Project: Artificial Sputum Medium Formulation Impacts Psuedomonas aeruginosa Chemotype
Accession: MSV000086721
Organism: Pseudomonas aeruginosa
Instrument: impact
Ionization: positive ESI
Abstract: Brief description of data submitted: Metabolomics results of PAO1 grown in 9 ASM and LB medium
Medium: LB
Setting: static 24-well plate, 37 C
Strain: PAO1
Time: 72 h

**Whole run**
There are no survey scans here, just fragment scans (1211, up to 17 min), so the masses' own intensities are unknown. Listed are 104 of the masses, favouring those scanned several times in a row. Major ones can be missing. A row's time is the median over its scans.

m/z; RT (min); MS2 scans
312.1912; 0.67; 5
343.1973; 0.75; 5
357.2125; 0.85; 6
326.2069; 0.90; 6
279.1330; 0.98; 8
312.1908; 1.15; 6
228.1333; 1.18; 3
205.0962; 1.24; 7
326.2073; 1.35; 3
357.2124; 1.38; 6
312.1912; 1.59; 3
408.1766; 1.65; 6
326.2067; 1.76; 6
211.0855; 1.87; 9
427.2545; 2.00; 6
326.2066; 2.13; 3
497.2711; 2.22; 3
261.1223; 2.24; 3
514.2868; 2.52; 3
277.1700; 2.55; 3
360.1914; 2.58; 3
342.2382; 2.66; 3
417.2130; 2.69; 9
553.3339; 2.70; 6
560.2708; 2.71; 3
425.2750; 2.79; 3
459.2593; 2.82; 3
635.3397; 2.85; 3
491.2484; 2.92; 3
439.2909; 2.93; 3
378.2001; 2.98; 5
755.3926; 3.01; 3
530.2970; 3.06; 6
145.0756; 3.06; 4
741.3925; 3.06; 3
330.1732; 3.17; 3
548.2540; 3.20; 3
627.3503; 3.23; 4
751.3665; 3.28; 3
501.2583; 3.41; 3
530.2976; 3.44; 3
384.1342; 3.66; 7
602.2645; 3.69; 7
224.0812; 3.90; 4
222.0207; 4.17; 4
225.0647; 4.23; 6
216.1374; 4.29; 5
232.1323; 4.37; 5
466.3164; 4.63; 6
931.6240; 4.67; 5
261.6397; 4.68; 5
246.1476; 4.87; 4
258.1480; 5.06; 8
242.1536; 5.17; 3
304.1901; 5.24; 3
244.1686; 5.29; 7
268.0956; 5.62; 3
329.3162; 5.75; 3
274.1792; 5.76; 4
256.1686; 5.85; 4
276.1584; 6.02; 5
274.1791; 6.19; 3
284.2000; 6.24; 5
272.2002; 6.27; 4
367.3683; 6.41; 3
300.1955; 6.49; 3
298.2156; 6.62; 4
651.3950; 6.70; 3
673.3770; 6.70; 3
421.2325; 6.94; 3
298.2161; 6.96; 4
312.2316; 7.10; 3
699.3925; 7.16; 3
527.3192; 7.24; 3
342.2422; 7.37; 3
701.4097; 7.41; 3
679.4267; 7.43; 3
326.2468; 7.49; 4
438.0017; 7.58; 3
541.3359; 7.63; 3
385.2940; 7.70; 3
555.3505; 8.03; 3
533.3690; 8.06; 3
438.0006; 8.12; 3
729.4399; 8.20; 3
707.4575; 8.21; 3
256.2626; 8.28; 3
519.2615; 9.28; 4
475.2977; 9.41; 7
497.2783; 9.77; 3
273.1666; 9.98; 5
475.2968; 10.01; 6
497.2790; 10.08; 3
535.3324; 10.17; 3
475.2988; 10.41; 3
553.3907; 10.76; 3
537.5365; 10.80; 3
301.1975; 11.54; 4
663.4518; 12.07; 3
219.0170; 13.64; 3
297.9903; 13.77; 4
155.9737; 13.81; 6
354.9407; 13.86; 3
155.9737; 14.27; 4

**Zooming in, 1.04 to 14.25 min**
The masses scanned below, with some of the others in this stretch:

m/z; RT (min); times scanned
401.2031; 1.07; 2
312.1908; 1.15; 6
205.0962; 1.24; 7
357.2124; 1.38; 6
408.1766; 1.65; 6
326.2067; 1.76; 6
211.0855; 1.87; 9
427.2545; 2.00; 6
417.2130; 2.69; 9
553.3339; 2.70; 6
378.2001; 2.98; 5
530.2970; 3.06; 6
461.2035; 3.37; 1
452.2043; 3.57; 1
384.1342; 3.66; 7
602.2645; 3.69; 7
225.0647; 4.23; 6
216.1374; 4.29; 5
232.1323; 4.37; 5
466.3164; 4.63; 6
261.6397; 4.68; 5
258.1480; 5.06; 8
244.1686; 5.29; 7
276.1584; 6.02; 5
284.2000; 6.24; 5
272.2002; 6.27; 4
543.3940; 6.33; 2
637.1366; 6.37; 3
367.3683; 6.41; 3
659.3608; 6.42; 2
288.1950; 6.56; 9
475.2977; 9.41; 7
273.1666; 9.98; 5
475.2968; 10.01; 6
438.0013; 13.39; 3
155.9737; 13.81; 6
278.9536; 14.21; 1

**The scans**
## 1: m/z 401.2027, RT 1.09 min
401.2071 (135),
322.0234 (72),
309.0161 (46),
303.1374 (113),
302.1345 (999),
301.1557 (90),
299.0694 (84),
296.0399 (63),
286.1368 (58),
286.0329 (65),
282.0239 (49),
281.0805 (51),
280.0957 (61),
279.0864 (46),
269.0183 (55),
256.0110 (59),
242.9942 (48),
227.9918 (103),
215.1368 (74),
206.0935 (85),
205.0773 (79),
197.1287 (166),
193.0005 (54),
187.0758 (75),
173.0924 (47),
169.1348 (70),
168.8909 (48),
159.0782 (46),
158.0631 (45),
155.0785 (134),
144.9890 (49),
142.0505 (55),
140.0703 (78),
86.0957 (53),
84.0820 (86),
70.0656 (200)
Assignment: Best ion formula, uncertain: C17H29N4O7+. A better scan would help confirm this. Estimated probability 0.71.
Fragment ions:
70.0656 C4H8N+
86.0957 C5H12N+
140.0703 C7H10NO2+
173.0924 C7H13N2O3+
197.1287 C10H17N2O2+
279.0864 C14H15O6+
302.1345 C12H20N3O6+

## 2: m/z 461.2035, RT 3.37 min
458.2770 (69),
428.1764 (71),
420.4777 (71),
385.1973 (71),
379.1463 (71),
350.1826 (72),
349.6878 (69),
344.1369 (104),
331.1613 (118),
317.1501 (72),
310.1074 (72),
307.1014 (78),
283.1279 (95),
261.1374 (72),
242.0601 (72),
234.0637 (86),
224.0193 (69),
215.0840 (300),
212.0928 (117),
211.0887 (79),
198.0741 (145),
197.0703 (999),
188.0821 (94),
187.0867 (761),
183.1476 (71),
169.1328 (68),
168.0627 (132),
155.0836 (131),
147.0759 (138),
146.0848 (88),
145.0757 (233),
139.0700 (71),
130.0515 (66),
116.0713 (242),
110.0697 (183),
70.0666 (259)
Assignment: Fragments with one fitting formula: 169.1328 C9H17N2O+, 147.0759 C5H11N2O3+, 145.0757 C9H9N2+.

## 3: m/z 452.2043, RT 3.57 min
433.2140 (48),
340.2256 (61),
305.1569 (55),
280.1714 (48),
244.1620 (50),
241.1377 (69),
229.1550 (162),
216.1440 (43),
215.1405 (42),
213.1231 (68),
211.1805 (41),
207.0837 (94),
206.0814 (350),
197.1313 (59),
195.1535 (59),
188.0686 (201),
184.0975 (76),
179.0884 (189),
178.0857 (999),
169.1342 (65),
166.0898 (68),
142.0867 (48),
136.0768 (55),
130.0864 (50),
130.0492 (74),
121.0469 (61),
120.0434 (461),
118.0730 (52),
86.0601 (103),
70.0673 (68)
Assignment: Fragments with one fitting formula: 130.0864 C6H12NO2+, 130.0492 C5H8NO3+, 86.0601 C4H8NO+.

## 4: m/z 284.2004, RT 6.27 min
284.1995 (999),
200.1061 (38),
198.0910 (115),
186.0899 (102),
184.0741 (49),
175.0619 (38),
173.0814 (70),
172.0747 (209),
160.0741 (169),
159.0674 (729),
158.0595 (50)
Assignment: C19H26NO+; most likely C19H25NO as [M+H]+. No structure assigned. Estimated probability 0.89. Likely class: Quinolines and derivatives.
Possible structures for C19H25NO [M+H]+ (probability):
CCCCCCCC=CCc1cc(=O)c2ccccc2[nH]1 (in silico): 10%
other: 90%
Fragment ions:
158.0595 C10H8NO+
159.0674 C10H9NO+•
172.0747 C11H10NO+
186.0899 C12H12NO+
198.0910 C13H12NO+
200.1061 C13H14NO+
284.1995 C19H26NO+ (precursor)

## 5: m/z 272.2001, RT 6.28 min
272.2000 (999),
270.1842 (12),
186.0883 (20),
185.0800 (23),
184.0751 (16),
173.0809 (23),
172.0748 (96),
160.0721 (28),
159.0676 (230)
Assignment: [M+H]+ of C18H25NO; probably 2-Nonylquinolin-4(1h)-One, CCCCCCCCCc1cc(=O)c2ccccc2[nH]1 or a near isomer. Estimated probability 0.83.
Possible structures for C18H25NO [M+H]+ (probability):
2-Nonylquinolin-4(1h)-One, CCCCCCCCCc1cc(=O)c2ccccc2[nH]1: 33%
3-methyl-2-octyl-1H-quinolin-4-one, CCCCCCCCc1[nH]c2ccccc2c(=O)c1C: 4%
other: 63%
Fragment ions:
159.0676 C10H9NO+•
172.0748 C11H10NO+
272.2000 C18H26NO+ (precursor)

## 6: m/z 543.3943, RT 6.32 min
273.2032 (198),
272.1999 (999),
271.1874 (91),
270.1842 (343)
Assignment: Comes out with scan 5, and together they fit one molecule, C18H25NO, as [M+H]+ there and [2M+H]+ here. The ion is then C36H51N2O2+.
Fragment ions:
270.1842 C18H24NO+
272.1999 C18H26NO+

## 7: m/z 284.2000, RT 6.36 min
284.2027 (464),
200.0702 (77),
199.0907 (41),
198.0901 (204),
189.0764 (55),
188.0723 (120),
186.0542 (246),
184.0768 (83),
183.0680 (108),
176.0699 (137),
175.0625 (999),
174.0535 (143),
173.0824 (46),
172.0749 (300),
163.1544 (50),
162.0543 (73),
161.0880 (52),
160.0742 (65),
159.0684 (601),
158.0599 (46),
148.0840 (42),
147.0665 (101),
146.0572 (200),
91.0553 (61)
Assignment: Likely calcium adduct ion: CaC13H30N3O+. Estimated probability 0.91.

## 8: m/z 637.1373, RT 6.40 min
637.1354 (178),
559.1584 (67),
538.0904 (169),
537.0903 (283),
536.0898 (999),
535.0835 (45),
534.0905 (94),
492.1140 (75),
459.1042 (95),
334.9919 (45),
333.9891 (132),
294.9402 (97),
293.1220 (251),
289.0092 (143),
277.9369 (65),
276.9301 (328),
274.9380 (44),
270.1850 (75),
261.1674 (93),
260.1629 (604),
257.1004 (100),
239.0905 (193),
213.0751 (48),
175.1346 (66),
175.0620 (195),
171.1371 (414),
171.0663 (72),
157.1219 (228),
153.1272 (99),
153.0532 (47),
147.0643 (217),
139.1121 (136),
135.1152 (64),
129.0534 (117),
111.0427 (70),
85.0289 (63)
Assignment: Fragments with one fitting formula: 157.1219 C9H17O2+, 153.1272 C10H17O+, 85.0289 C4H5O2+.

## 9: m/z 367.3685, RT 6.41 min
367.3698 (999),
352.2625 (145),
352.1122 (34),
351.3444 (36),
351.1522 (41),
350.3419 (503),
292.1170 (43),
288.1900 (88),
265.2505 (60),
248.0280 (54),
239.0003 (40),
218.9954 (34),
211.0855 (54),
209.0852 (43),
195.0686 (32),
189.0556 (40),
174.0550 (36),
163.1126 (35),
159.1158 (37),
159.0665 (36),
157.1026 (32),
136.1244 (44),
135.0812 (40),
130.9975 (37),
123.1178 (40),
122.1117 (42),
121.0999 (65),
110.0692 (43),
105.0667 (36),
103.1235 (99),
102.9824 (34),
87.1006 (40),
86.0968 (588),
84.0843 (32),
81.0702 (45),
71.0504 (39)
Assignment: Ranked ion formulas (unconfirmed): C23H47N2O+, score 0.53. If right, neutral C23H46N2O, [M+H]+. Assuming C23H47N2O+: peaks explained: 350.3419 C23H44NO+, 265.2505 C18H33O+, 159.1158 C12H15+, 121.0999 C9H13+, 103.1235 C5H15N2+, 86.0968 C5H12N+, 81.0702 C6H9+. Losses from the precursor: NH3 to 350.3419.

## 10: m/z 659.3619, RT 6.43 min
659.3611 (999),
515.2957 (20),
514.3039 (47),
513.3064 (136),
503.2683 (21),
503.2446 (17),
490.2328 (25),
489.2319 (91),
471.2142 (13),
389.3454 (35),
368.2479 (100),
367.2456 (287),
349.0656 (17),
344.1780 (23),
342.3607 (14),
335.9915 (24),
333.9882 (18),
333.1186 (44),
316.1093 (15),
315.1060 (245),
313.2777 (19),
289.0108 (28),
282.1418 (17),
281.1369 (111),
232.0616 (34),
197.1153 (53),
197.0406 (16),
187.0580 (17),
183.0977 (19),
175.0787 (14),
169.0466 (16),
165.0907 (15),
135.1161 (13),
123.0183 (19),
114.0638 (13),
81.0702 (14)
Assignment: C31H56NaO13+; most likely C31H56O13 as [M+Na]+. No structure assigned. A better scan would help confirm this. Estimated probability 0.90.
Fragment ions:
81.0702 C6H9+
135.1161 C10H15+
165.0907 C10H13O2+
169.0466 C6H10NaO4+
183.0977 C8H16NaO3+
187.0580 C6H12NaO5+
197.0406 C7H10NaO5+
281.1369 C15H21O5+
315.1060 C14H19O8+
489.2319 C23H37O11+
503.2446 C22H40NaO11+
503.2683 C21H43O13+
513.3064 C27H45O9+
659.3611 C31H56NaO13+ (precursor)

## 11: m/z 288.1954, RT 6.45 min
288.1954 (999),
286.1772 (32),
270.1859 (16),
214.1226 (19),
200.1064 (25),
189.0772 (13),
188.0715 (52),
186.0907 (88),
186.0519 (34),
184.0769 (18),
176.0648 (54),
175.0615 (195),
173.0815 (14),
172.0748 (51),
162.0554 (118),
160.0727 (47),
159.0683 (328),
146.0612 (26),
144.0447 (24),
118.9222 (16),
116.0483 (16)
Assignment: Composition C18H26NO2+; not identified further. A better scan would help confirm this. Estimated probability 0.94.
Fragment ions:
116.0483 C8H6N+
144.0447 C9H6NO+
159.0683 C10H9NO+•
162.0554 C9H8NO2+
172.0748 C11H10NO+
175.0615 C10H9NO2+•
186.0907 C12H12NO+
200.1064 C13H14NO+
214.1226 C14H16NO+
288.1954 C18H26NO2+ (precursor)

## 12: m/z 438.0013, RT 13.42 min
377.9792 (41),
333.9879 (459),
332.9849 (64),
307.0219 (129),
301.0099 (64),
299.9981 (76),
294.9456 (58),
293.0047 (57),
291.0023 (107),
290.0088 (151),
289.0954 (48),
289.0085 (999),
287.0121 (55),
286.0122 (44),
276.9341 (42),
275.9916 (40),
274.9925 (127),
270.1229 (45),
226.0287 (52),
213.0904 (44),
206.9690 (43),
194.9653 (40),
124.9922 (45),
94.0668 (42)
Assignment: Ranked ion formulas (unconfirmed): C18H13ClNO8S+, score 0.13.

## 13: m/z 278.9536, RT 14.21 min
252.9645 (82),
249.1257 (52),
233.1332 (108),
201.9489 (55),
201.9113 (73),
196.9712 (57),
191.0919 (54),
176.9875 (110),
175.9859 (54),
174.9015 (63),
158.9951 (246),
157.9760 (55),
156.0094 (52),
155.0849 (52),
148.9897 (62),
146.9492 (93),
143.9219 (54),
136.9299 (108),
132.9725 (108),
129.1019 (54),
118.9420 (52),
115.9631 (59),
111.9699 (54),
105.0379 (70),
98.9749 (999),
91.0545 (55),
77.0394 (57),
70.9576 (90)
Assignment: Likely inorganic or metal-containing ion. Estimated probability 0.65.

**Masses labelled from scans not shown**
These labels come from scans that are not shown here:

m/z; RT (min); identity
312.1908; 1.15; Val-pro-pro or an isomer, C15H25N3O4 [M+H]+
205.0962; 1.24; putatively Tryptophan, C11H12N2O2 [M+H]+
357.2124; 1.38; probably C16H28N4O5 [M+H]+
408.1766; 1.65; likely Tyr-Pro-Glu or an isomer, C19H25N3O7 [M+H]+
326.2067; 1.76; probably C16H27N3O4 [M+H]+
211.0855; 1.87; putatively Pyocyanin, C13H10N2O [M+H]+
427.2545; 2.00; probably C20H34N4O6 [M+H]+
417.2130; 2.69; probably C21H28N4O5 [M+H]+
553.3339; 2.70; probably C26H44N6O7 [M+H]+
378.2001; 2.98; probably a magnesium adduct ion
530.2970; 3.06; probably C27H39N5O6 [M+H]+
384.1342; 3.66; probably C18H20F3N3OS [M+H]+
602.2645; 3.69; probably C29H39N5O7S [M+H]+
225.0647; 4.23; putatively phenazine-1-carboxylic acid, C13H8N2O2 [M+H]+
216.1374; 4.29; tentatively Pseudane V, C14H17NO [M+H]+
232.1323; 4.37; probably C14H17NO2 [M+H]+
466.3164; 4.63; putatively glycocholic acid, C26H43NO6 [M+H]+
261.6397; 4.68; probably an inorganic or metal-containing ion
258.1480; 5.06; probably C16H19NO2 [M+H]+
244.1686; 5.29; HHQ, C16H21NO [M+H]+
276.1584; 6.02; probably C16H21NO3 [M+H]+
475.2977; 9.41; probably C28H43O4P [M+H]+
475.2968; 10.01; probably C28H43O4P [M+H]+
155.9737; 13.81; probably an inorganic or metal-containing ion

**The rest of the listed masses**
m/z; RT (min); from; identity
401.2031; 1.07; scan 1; tentatively C17H29N4O7+
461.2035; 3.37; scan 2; unknown
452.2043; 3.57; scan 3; unknown
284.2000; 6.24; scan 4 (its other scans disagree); probably C19H25NO [M+H]+
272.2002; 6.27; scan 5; likely 2-Nonylquinolin-4(1h)-One or an isomer, C18H25NO [M+H]+
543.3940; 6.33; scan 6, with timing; probably [2M+H]+ of the molecule that gives 272.2002 (likely 2-Nonylquinolin-4(1h)-One or an isomer)
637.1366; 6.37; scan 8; unknown
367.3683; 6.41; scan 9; unknown
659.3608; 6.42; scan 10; probably C31H56O13 [M+Na]+
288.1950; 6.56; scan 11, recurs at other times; probably C18H26NO2+ (perhaps background, or a peak's tail)
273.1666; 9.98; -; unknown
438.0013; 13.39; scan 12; unknown
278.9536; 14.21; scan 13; probably an inorganic or metal-containing ion

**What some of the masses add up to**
- At 6.27 min, 2 masses probably come from one molecule, likely 2-Nonylquinolin-4(1h)-One or an isomer (C18H25NO): 272.2002 [M+H]+ and 543.3940 [2M+H]+.